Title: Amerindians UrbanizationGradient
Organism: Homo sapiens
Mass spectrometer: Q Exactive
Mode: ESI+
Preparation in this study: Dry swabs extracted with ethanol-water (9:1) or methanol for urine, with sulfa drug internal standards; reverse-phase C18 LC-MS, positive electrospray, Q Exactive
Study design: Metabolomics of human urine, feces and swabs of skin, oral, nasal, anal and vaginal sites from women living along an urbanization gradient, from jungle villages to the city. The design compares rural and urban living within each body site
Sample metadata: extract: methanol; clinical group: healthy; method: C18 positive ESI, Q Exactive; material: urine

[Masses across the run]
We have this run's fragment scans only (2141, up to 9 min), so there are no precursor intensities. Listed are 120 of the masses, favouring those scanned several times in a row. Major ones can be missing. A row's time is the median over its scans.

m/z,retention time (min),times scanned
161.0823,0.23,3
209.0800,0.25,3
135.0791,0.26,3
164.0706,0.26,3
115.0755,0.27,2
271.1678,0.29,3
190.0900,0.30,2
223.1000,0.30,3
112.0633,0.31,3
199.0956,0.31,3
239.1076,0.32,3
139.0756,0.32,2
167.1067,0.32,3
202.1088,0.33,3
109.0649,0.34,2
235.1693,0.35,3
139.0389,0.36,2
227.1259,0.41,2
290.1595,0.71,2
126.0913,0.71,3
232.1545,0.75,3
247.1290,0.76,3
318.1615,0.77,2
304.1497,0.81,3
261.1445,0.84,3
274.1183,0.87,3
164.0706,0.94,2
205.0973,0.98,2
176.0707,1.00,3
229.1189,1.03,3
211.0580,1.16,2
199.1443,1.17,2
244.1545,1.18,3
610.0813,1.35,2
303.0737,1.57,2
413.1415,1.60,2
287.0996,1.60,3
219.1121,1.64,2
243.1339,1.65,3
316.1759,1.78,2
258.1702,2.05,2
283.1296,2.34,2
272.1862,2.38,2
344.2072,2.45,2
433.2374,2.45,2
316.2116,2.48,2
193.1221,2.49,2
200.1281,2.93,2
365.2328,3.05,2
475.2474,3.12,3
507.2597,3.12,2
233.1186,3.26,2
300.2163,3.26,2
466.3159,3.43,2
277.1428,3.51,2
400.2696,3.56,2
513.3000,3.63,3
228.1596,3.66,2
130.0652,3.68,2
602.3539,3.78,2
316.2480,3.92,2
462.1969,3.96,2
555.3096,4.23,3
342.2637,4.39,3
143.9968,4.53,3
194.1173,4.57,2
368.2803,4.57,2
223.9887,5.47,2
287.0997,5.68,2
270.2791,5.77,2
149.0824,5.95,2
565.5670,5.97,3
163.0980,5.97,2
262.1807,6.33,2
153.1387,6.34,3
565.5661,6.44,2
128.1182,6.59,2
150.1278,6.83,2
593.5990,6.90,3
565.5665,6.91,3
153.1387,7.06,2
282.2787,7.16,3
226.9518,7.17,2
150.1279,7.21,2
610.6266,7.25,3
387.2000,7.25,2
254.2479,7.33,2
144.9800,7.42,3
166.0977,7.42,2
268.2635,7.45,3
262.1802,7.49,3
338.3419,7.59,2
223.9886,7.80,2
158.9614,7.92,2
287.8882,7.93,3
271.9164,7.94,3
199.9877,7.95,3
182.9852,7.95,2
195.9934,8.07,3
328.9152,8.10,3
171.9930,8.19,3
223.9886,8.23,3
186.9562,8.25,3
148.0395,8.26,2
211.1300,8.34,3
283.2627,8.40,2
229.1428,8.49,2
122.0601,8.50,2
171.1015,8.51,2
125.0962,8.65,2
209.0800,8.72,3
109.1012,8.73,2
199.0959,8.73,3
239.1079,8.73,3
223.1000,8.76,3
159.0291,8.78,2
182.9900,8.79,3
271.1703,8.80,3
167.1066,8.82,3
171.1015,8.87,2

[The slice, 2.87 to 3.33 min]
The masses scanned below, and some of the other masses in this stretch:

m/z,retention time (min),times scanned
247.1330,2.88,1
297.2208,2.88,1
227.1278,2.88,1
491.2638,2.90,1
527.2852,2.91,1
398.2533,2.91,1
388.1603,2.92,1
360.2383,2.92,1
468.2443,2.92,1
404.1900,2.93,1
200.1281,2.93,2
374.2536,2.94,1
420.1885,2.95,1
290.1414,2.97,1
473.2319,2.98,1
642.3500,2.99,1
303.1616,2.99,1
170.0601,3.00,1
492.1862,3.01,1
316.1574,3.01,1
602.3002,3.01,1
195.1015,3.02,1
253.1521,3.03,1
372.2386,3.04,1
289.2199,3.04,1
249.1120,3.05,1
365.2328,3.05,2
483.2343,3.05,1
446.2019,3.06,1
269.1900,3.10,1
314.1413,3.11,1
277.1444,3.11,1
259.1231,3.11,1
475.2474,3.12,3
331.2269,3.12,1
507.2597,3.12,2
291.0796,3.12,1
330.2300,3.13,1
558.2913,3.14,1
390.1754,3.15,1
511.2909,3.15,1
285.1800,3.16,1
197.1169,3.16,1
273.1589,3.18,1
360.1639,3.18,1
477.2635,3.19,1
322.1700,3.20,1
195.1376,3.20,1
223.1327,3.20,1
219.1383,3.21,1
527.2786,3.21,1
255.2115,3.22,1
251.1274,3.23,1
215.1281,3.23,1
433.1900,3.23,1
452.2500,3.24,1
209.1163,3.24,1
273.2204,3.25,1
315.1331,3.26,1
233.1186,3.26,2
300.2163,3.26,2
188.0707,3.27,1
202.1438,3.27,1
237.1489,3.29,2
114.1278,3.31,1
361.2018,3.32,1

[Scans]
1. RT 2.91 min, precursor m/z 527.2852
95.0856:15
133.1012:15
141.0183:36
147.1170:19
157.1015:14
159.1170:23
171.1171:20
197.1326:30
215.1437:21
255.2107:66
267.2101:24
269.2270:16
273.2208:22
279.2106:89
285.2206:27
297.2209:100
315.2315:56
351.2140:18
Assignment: C27H43O10+; most likely C27H42O10 as [M+H]+. No structure assigned. Class: Steroids and steroid derivatives.
Peaks:
  315.2315 C21H31O2+
  297.2209 C21H29O+
  285.2206 C20H29O+
  279.2106 C21H27+
  273.2208 C19H29O+
  269.2270 C20H29+
  267.2101 C20H27+
  255.2107 C19H27+
  215.1437 C15H19O+
  197.1326 C15H17+
  171.1171 C13H15+
  159.1170 C12H15+
  157.1015 C12H13+
  147.1170 C11H15+
  141.0183 C6H5O4+
  133.1012 C10H13+
  95.0856 C7H11+

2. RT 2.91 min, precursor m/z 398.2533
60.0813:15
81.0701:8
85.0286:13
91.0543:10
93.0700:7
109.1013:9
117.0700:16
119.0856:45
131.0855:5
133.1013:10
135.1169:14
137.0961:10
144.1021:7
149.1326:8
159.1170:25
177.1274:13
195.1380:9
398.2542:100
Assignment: C21H36NO6+; most likely C21H35NO6 as [M+H]+. No structure assigned.
Peaks:
  398.2542 C21H36NO6+ precursor
  195.1380 C12H19O2+
  177.1274 C12H17O+
  159.1170 C12H15+
  149.1326 C11H17+
  144.1021 C7H14NO2+
  137.0961 C9H13O+
  135.1169 C10H15+
  133.1013 C10H13+
  131.0855 C10H11+
  119.0856 C9H11+
  117.0700 C9H9+
  109.1013 C8H13+
  93.0700 C7H9+
  91.0543 C7H7+
  85.0286 C4H5O2+
  81.0701 C6H9+
  60.0813 C3H10N+

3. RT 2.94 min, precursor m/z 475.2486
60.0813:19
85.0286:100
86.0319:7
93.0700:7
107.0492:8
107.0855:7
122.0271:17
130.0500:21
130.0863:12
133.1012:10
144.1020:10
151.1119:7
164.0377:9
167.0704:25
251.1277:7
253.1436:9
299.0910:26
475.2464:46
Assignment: C22H39N2O7S+; most likely C22H38N2O7S as [M+H]+. No structure assigned. This scan alone may not settle the call.
Peaks:
  475.2464 C22H39N2O7S+ precursor
  299.0910 C9H19N2O7S+
  253.1436 C14H21O4+
  251.1277 C14H19O4+
  167.0704 C9H11O3+
  164.0377 C5H10NO3S+
  151.1119 C10H15O+
  144.1020 C7H14NO2+
  133.1012 C10H13+
  130.0863 C6H12NO2+
  130.0500 C5H8NO3+
  122.0271 C3H8NO2S+
  107.0855 C8H11+
  107.0492 C7H7O+
  93.0700 C7H9+
  85.0286 C4H5O2+
  60.0813 C3H10N+
Chance of each structure for C22H38N2O7S [M+H]+:
  CCCCCC=CC(CC(=O)OC(CC(=O)[O-])C[N+](C)(C)C)SCC(NC(C)=O)C(=O)O (in silico), p=7%
  CCCCCC=CC(CC(=O)OC(CCC(=O)[O-])[N+](C)(C)C)SCC(NC(C)=O)C(=O)O (in silico), p=3%
  something else, p=90%

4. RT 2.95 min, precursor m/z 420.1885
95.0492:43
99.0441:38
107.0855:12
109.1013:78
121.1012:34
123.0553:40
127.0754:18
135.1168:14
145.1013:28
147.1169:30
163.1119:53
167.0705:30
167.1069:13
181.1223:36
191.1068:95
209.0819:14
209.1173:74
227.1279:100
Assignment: C18H30NO10+; most likely C18H26O10 as [M+NH4]+. No structure assigned. This scan alone may not settle the call.
Peaks:
  227.1279 C12H19O4+
  209.1173 C12H17O3+
  209.0819 C11H13O4+
  191.1068 C12H15O2+
  181.1223 C11H17O2+
  167.1069 C10H15O2+
  167.0705 C9H11O3+
  163.1119 C11H15O+
  147.1169 C11H15+
  145.1013 C11H13+
  135.1168 C10H15+
  127.0754 C7H11O2+
  121.1012 C9H13+
  109.1013 C8H13+
  107.0855 C8H11+
  99.0441 C5H7O2+
  95.0492 C6H7O+

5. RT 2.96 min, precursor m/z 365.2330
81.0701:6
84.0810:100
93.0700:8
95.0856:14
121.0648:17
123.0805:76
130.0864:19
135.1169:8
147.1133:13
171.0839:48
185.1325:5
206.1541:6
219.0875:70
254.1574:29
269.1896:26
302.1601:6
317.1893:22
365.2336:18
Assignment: By mass alone: 135.1169 C10H15+, 95.0856 C7H11+, 93.0700 C7H9+, 84.0810 C5H10N+, 81.0701 C6H9+. Often a marker: 84.0810 (lysine or pipecolate immonium); isomers are possible.

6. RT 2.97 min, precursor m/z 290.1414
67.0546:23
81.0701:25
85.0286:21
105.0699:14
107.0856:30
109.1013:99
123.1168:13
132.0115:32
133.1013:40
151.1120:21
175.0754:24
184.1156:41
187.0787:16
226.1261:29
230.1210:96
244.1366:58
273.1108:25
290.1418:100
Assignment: Tentative composition C13H24NO4S+.
Peaks:
  290.1418 C13H24NO4S+ precursor
  244.1366 C12H22NO2S+
  230.1210 C11H20NO2S+
  226.1261 C12H20NOS+
  187.0787 C9H15O2S+
  184.1156 C10H18NS+
  175.0754 C11H11O2+
  151.1120 C10H15O+
  133.1013 C10H13+
  132.0115 C4H6NO2S+
  123.1168 C9H15+
  109.1013 C8H13+
  107.0856 C8H11+
  105.0699 C8H9+
  85.0286 C4H5O2+
  81.0701 C6H9+
  67.0546 C5H7+

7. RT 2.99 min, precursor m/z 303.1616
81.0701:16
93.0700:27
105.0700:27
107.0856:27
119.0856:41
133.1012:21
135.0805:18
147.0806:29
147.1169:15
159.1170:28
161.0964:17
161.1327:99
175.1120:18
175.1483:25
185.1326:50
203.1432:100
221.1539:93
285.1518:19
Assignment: Precursor loses H2O to 285.1518. Ranked ion formulas (unconfirmed): C15H27O4S+ 0.83. If right, neutral C15H26O4S, [M+H]+. Assuming C15H27O4S+: fragment formulas: 285.1518 C15H25O3S+, 221.1539 C14H21O2+, 203.1432 C14H19O+, 185.1326 C14H17+, 175.1483 C13H19+, 175.1120 C12H15O+, 161.1327 C12H17+, 161.0964 C11H13O+, 159.1170 C12H15+, 147.1169 C11H15+, 147.0806 C10H11O+, 135.0805 C9H11O+, 133.1012 C10H13+, 119.0856 C9H11+, 107.0856 C8H11+, 105.0700 C8H9+, 93.0700 C7H9+, 81.0701 C6H9+.

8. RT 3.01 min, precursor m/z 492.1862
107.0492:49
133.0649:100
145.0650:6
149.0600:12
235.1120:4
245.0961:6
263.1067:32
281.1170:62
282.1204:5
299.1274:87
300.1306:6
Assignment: Tentatively Enterolactone 3''-glucuronide, O=C1OCC(Cc2cccc(OC3OC(C(=O)O)C(O)C(O)C3O)c2)C1Cc1cccc(O)c1 or a related isomer (C24H26O10, [M+NH4]+). Class: Lignan glycosides.
Peaks:
  299.1274 C18H19O4+
  281.1170 C18H17O3+
  263.1067 C18H15O2+
  245.0961 C18H13O+
  235.1120 C17H15O+
  149.0600 C9H9O2+
  145.0650 C10H9O+
  133.0649 C9H9O+
  107.0492 C7H7O+
Chance of each structure for C24H26O10 [M+NH4]+:
  Enterolactone 3''-glucuronide, O=C1OCC(Cc2cccc(OC3OC(C(=O)O)C(O)C(O)C3O)c2)C1Cc1cccc(O)c1, p=26%
  Enterolactone 3'-glucuronide, O=C1OCC(Cc2cccc(O)c2)C1Cc1cccc(OC2OC(C(=O)O)C(O)C(O)C2O)c1, p=24%
  something else, p=50%

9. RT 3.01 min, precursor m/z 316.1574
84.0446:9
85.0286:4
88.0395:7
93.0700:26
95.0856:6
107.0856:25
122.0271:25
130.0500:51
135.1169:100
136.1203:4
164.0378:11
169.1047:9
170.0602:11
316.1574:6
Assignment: Tentative composition C15H26NO4S+. This scan alone may not settle the call.
Peaks:
  316.1574 C15H26NO4S+ precursor
  170.0602 C11H8NO+
  169.1047 C10H17S+
  164.0378 C5H10NO3S+
  135.1169 C10H15+
  130.0500 C5H8NO3+
  122.0271 C3H8NO2S+
  107.0856 C8H11+
  95.0856 C7H11+
  93.0700 C7H9+
  88.0395 C3H6NO2+
  85.0286 C4H5O2+
  84.0446 C4H6NO+

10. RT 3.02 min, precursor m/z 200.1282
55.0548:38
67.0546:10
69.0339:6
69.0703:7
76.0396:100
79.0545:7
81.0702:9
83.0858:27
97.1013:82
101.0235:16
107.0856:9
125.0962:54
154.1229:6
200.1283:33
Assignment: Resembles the [M+H-H2O]+ spectrum of 3-hydroxylauroyl glycine (CCCCCCCCCC(O)CC(=O)NCC(=O)O, m/z 256.1907); the precursor differs by -C4H8. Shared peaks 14, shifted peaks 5. That gives C10H18NO3+. The formula is firmer than the structure.
Peaks:
  200.1283 C10H18NO3+ precursor
  154.1229 C9H16NO+
  125.0962 C8H13O+
  107.0856 C8H11+
  97.1013 C7H13+
  83.0858 C6H11+
  81.0702 C6H9+
  79.0545 C6H7+
  76.0396 C2H6NO2+
  69.0703 C5H9+
  69.0339 C4H5O+
  67.0546 C5H7+
  55.0548 C4H7+

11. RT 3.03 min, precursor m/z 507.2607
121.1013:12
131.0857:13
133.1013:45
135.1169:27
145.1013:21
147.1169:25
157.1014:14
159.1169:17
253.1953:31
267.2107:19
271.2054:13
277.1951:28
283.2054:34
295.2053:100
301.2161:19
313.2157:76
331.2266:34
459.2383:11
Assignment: Composition C27H39O9+; not identified further. Class: Steroids and steroid derivatives.
Peaks:
  459.2383 C26H35O7+
  331.2266 C21H31O3+
  313.2157 C21H29O2+
  301.2161 C20H29O2+
  295.2053 C21H27O+
  283.2054 C20H27O+
  277.1951 C21H25+
  271.2054 C19H27O+
  267.2107 C20H27+
  253.1953 C19H25+
  159.1169 C12H15+
  157.1014 C12H13+
  147.1169 C11H15+
  145.1013 C11H13+
  135.1169 C10H15+
  133.1013 C10H13+
  131.0857 C10H11+
  121.1013 C9H13+
Chance of each structure:
  Cortolone-3-glucuronide, CC12CC(OC3OC(C(=O)O)C(O)C(O)C3O)CCC1CCC1C2C(=O)CC2(C)C1CCC2(O)C(O)CO as [M+H-2H2O]+, p=18%
  CC12CCC(OC3OC(C(=O)O)C(O)C(O)C3O)CC1CCC1C2C(O)CC2(C)C1CCC2(O)C(=O)CO as [M+H-2H2O]+, p=11%
  CC12CC(=O)C3C(CCC4CC(OC5OC(C(=O)O)C(O)C(O)C5O)CCC43C)C1CCC2C(=O)CO as [M+H-H2O]+, p=6%
  CC12CC(=O)C3C(CCC4CC(O)CCC43C)C1CCC2C(=O)COC1OC(C(=O)O)C(O)C(O)C1O as [M+H-H2O]+, p=4%
  something else, p=61%

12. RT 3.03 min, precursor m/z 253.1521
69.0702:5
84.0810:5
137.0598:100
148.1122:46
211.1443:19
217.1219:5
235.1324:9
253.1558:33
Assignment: By mass alone: 84.0810 C5H10N+.

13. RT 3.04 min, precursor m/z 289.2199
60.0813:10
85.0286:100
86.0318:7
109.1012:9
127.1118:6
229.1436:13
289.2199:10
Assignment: C15H30NO4+; most likely C15H26O4 as [M+NH4]+. No structure assigned. What was isolated is the M+1 isotope of that ion.

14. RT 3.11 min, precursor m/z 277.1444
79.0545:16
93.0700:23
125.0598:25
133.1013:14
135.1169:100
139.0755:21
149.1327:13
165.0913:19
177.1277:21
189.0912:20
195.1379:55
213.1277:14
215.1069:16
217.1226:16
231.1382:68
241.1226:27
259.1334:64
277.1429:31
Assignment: Tentative composition C16H21O4+.
Peaks:
  277.1429 C16H21O4+ precursor
  259.1334 C16H19O3+
  241.1226 C16H17O2+
  231.1382 C15H19O2+
  217.1226 C14H17O2+
  215.1069 C14H15O2+
  213.1277 C15H17O+
  195.1379 C12H19O2+
  189.0912 C12H13O2+
  177.1277 C12H17O+
  165.0913 C10H13O2+
  149.1327 C11H17+
  139.0755 C8H11O2+
  135.1169 C10H15+
  133.1013 C10H13+
  125.0598 C7H9O2+
  93.0700 C7H9+
  79.0545 C6H7+

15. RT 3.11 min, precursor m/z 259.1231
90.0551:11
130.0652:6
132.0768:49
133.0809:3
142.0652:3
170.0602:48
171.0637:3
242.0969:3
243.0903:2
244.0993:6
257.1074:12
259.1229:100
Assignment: Composition C18H15N2+; not identified further. This scan alone may not settle the call.

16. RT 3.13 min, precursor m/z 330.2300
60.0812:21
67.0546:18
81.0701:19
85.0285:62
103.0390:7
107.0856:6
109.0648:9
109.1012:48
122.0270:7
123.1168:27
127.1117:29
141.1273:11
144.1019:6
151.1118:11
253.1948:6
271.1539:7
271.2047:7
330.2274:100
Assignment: C17H32NO5+; most likely C17H31NO5 as [M+H]+. No structure assigned.
Peaks:
  330.2274 C17H32NO5+ precursor
  271.1539 C14H23O5+
  151.1118 C10H15O+
  144.1019 C7H14NO2+
  141.1273 C9H17O+
  127.1117 C8H15O+
  123.1168 C9H15+
  109.1012 C8H13+
  109.0648 C7H9O+
  107.0856 C8H11+
  103.0390 C4H7O3+
  85.0285 C4H5O2+
  81.0701 C6H9+
  67.0546 C5H7+
  60.0812 C3H10N+

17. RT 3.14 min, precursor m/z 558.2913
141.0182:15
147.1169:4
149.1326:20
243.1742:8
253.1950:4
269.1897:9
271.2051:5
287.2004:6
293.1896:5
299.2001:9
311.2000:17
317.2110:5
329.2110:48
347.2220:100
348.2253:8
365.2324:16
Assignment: Tentatively CC12CCC(OC3OC(C(=O)O)C(O)C(O)C3O)CC1CCC1C2C(=O)CC2(C)C1CCC2(O)C(=O)CO or a related isomer (C27H40O11, [M+NH4]+). Class: Steroids and steroid derivatives.
Peaks:
  365.2324 C21H33O5+
  347.2220 C21H31O4+
  329.2110 C21H29O3+
  317.2110 C20H29O3+
  299.2001 C20H27O2+
  293.1896 C21H25O+
  287.2004 C19H27O2+
  271.2051 C19H27O+
  269.1897 C19H25O+
  253.1950 C19H25+
  243.1742 C17H23O+
  149.1326 C11H17+
  147.1169 C11H15+
  141.0182 C6H5O4+
Chance of each structure for C27H40O11 [M+NH4]+:
  CC12CCC(OC3OC(C(=O)O)C(O)C(O)C3O)CC1CCC1C2C(=O)CC2(C)C1CCC2(O)C(=O)CO, p=27%
  CC12CCC(O)CC1CCC1C2C(=O)CC2(C)C1CCC2(O)C(=O)COC1OC(C(=O)O)C(O)C(O)C1O, p=8%
  Tetrahydroaldosterone-3-glucuronide, CC12CCC(OC3OC(C(=O)O)C(O)C(O)C3O)CC1CCC1C2C2CC3(C(O)O2)C(C(=O)CO)CCC13, p=5%
  something else, p=60%

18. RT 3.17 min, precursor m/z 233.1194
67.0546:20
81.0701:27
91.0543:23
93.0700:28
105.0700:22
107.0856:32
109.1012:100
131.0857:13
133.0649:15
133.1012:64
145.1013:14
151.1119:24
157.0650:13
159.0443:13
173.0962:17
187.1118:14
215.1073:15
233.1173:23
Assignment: Tentative composition C11H21O3S+. This spectrum alone may not be enough to confirm it.
Peaks:
  151.1119 C10H15O+
  145.1013 C11H13+
  133.1012 C10H13+
  133.0649 C9H9O+
  131.0857 C10H11+
  109.1012 C8H13+
  107.0856 C8H11+
  105.0700 C8H9+
  93.0700 C7H9+
  91.0543 C7H7+
  81.0701 C6H9+
  67.0546 C5H7+

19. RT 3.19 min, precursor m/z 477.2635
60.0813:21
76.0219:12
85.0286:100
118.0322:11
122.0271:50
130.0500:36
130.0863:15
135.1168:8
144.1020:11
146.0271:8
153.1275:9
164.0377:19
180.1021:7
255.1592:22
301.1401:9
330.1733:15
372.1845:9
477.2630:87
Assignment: C22H41N2O7S+; most likely C22H40N2O7S as [M+H]+. No structure assigned.
Peaks:
  477.2630 C22H41N2O7S+ precursor
  372.1845 C18H30NO5S+
  330.1733 C16H28NO4S+
  301.1401 C13H21N2O6+
  255.1592 C14H23O4+
  180.1021 C10H14NO2+
  164.0377 C5H10NO3S+
  153.1275 C10H17O+
  146.0271 C5H8NO2S+
  144.1020 C7H14NO2+
  135.1168 C10H15+
  130.0863 C6H12NO2+
  130.0500 C5H8NO3+
  122.0271 C3H8NO2S+
  118.0322 C4H8NOS+
  85.0286 C4H5O2+
  76.0219 C2H6NS+
  60.0813 C3H10N+

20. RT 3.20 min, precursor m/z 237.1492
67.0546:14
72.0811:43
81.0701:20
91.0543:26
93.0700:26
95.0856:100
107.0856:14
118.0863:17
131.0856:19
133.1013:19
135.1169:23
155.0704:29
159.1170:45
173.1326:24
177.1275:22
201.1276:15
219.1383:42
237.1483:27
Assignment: Composition C14H21O3+; not identified further.
Peaks:
  237.1483 C14H21O3+ precursor
  219.1383 C14H19O2+
  201.1276 C14H17O+
  177.1275 C12H17O+
  173.1326 C13H17+
  159.1170 C12H15+
  155.0704 C8H11O3+
  135.1169 C10H15+
  133.1013 C10H13+
  131.0856 C10H11+
  107.0856 C8H11+
  95.0856 C7H11+
  93.0700 C7H9+
  91.0543 C7H7+
  81.0701 C6H9+
  67.0546 C5H7+

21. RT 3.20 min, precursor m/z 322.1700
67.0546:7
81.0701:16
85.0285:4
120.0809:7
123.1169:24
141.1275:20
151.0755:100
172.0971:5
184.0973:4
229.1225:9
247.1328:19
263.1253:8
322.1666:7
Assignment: By mass alone: 123.1169 C9H15+, 120.0809 C8H10N+, 81.0701 C6H9+, 67.0546 C5H7+.

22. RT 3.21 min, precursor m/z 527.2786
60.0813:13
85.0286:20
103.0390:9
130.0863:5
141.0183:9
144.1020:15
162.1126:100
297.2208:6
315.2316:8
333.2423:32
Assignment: By mass alone: 162.1126 C7H16NO3+, 103.0390 C4H7O3+, 85.0286 C4H5O2+, 60.0813 C3H10N+. Often a marker: 85.0286 (the acylcarnitine marker); isomers are possible. Ranked ion formulas (unconfirmed): C26H43N2O7S+ 0.32.

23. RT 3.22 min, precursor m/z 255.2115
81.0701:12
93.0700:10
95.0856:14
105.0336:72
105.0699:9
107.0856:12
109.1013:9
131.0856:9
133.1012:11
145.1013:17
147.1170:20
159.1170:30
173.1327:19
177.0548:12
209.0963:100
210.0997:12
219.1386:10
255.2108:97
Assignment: Tentative composition C19H27+.

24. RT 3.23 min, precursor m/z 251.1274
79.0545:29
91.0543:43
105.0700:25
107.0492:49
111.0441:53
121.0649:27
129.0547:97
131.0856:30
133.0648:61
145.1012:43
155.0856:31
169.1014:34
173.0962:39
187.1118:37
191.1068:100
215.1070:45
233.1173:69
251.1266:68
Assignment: Composition C14H19O4+; not identified further.
Peaks:
  251.1266 C14H19O4+ precursor
  233.1173 C14H17O3+
  215.1070 C14H15O2+
  191.1068 C12H15O2+
  187.1118 C13H15O+
  173.0962 C12H13O+
  169.1014 C13H13+
  155.0856 C12H11+
  145.1012 C11H13+
  133.0648 C9H9O+
  131.0856 C10H11+
  129.0547 C6H9O3+
  121.0649 C8H9O+
  111.0441 C6H7O2+
  107.0492 C7H7O+
  105.0700 C8H9+
  91.0543 C7H7+
  79.0545 C6H7+

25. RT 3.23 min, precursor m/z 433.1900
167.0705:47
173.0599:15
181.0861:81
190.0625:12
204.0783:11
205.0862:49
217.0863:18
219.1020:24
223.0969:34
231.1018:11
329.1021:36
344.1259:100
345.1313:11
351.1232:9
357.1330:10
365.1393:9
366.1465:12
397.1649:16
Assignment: Unknown.

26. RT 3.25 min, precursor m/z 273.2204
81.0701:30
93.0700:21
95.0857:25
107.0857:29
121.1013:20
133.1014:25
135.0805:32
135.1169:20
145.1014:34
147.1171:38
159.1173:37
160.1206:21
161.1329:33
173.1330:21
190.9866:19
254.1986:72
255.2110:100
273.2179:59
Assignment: C19H29O+; most likely C19H28O as [M+H]+. No structure assigned.
Peaks:
  255.2110 C19H27+
  173.1330 C13H17+
  161.1329 C12H17+
  159.1173 C12H15+
  147.1171 C11H15+
  145.1014 C11H13+
  135.1169 C10H15+
  135.0805 C9H11O+
  133.1014 C10H13+
  121.1013 C9H13+
  107.0857 C8H11+
  95.0857 C7H11+
  93.0700 C7H9+
  81.0701 C6H9+
Chance of each structure for C19H28O [M+H]+:
  5a-Androst-3-en-17-one, CC12CCC3C(CCC4C=CCCC43C)C1CCC2=O, p=28%
  CC12C=CCC1C1CCC3CCCC(=O)C3(C)C1CC2, p=6%
  C=C1CCC2C(CCC3C2CCC2(C)C(=O)CCC32)C1, p=4%
  something else, p=62%

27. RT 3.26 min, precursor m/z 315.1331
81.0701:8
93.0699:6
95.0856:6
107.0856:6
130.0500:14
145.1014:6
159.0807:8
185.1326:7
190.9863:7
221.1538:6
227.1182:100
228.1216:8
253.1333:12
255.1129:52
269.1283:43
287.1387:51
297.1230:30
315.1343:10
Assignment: C17H19N2O4+; most likely C17H18N2O4 as [M+H]+. No structure assigned.
Peaks:
  315.1343 C17H19N2O4+ precursor
  297.1230 C17H17N2O3+
  287.1387 C16H19N2O3+
  269.1283 C16H17N2O2+
  255.1129 C15H15N2O2+
  253.1333 C16H17N2O+
  227.1182 C14H15N2O+
  185.1326 C14H17+
  159.0807 C11H11O+
  145.1014 C11H13+
  130.0500 C5H8NO3+
  107.0856 C8H11+
  95.0856 C7H11+
  93.0699 C7H9+
  81.0701 C6H9+
Chance of each structure for C17H18N2O4 [M+H]+:
  C=CC1=C(C)C(=O)NC1=Cc1[nH]c(C=O)c(CCC(=O)O)c1C, p=27%
  C=CC1=C(C)C(=Cc2[nH]c(C=O)c(CCC(=O)O)c2C)NC1=O, p=6%
  something else, p=67%

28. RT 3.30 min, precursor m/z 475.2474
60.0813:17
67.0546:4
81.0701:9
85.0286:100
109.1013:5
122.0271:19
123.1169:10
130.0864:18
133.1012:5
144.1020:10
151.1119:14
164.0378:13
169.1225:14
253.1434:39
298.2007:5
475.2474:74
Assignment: C22H39N2O7S+; most likely C22H38N2O7S as [M+H]+. No structure assigned.
Peaks:
  475.2474 C22H39N2O7S+ precursor
  298.2007 C16H28NO4+
  253.1434 C14H21O4+
  169.1225 C10H17O2+
  164.0378 C5H10NO3S+
  151.1119 C10H15O+
  144.1020 C7H14NO2+
  133.1012 C10H13+
  130.0864 C6H12NO2+
  123.1169 C9H15+
  122.0271 C3H8NO2S+
  109.1013 C8H13+
  85.0286 C4H5O2+
  81.0701 C6H9+
  67.0546 C5H7+
  60.0813 C3H10N+
Chance of each structure for C22H38N2O7S [M+H]+:
  CCCCCC=CC(CC(=O)OC(CC(=O)[O-])C[N+](C)(C)C)SCC(NC(C)=O)C(=O)O (in silico), p=15%
  something else, p=85%

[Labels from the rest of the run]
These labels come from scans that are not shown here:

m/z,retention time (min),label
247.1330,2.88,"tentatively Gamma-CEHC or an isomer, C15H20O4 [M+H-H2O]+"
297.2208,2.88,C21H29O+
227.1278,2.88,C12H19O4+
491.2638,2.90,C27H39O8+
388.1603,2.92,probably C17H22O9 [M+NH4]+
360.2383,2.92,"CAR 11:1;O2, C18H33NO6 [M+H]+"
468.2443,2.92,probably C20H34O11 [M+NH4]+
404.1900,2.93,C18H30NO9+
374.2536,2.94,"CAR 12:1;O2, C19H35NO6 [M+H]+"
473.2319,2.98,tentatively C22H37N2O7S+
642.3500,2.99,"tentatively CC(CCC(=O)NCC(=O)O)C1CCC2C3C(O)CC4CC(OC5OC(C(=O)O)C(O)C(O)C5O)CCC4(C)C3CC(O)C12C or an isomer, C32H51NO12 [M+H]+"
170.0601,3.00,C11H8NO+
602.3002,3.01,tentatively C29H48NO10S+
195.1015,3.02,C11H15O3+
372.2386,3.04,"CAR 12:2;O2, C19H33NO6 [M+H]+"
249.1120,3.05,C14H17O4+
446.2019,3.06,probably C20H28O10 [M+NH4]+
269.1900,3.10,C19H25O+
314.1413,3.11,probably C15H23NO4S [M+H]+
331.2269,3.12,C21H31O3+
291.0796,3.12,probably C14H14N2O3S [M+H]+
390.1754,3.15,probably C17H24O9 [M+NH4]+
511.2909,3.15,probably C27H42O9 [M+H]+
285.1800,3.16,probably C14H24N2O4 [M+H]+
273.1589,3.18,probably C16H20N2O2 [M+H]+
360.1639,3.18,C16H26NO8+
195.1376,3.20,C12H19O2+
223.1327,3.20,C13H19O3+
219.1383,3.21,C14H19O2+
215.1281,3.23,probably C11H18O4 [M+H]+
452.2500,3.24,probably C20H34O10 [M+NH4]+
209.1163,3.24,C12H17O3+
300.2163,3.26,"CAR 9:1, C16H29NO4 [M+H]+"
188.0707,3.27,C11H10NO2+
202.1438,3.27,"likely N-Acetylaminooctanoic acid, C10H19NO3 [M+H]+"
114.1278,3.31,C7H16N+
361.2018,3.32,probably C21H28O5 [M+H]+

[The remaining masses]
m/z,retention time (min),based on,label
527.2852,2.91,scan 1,probably C27H42O10 [M+H]+
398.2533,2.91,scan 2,probably C21H35NO6 [M+H]+
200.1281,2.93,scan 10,C10H18NO3+
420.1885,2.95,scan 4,probably C18H26O10 [M+NH4]+
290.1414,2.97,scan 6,tentatively C13H24NO4S+
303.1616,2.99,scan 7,unassigned
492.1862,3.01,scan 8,"tentatively Enterolactone 3''-glucuronide or an isomer, C24H26O10 [M+NH4]+"
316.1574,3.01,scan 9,tentatively C15H26NO4S+
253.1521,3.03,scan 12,unassigned
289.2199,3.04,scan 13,perhaps an isotope peak of C15H30NO4+
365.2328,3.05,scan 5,unassigned
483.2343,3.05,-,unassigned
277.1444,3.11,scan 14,tentatively C16H21O4+
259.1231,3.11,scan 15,probably C18H15N2+
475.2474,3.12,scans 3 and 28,probably C22H38N2O7S [M+H]+
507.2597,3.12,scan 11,C27H39O9+
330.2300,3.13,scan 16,probably C17H31NO5 [M+H]+
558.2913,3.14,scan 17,"tentatively CC12CCC(OC3OC(C(=O)O)C(O)C(O)C3O)CC1CCC1C2C(=O)CC2(C)C1CCC2(O)C(=O)CO or an isomer, C27H40O11 [M+NH4]+"
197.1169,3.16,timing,probably [M+H-H2O]+ of the molecule that gives 215.1281 (C11H18O4)
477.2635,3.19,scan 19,probably C22H40N2O7S [M+H]+
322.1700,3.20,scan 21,unassigned
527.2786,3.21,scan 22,unassigned
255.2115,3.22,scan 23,tentatively C19H27+
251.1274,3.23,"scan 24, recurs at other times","C14H19O4+ (perhaps background, or a peak's tail)"
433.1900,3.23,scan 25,unassigned
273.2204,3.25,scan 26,probably C19H28O [M+H]+
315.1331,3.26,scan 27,probably C17H18N2O4 [M+H]+
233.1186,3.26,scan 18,tentatively C11H21O3S+
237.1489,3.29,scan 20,C14H21O3+

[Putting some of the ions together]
- At 3.23 min, 2 masses probably come from one molecule, C11H18O4: 215.1281 [M+H]+ and 197.1169 [M+H-H2O]+.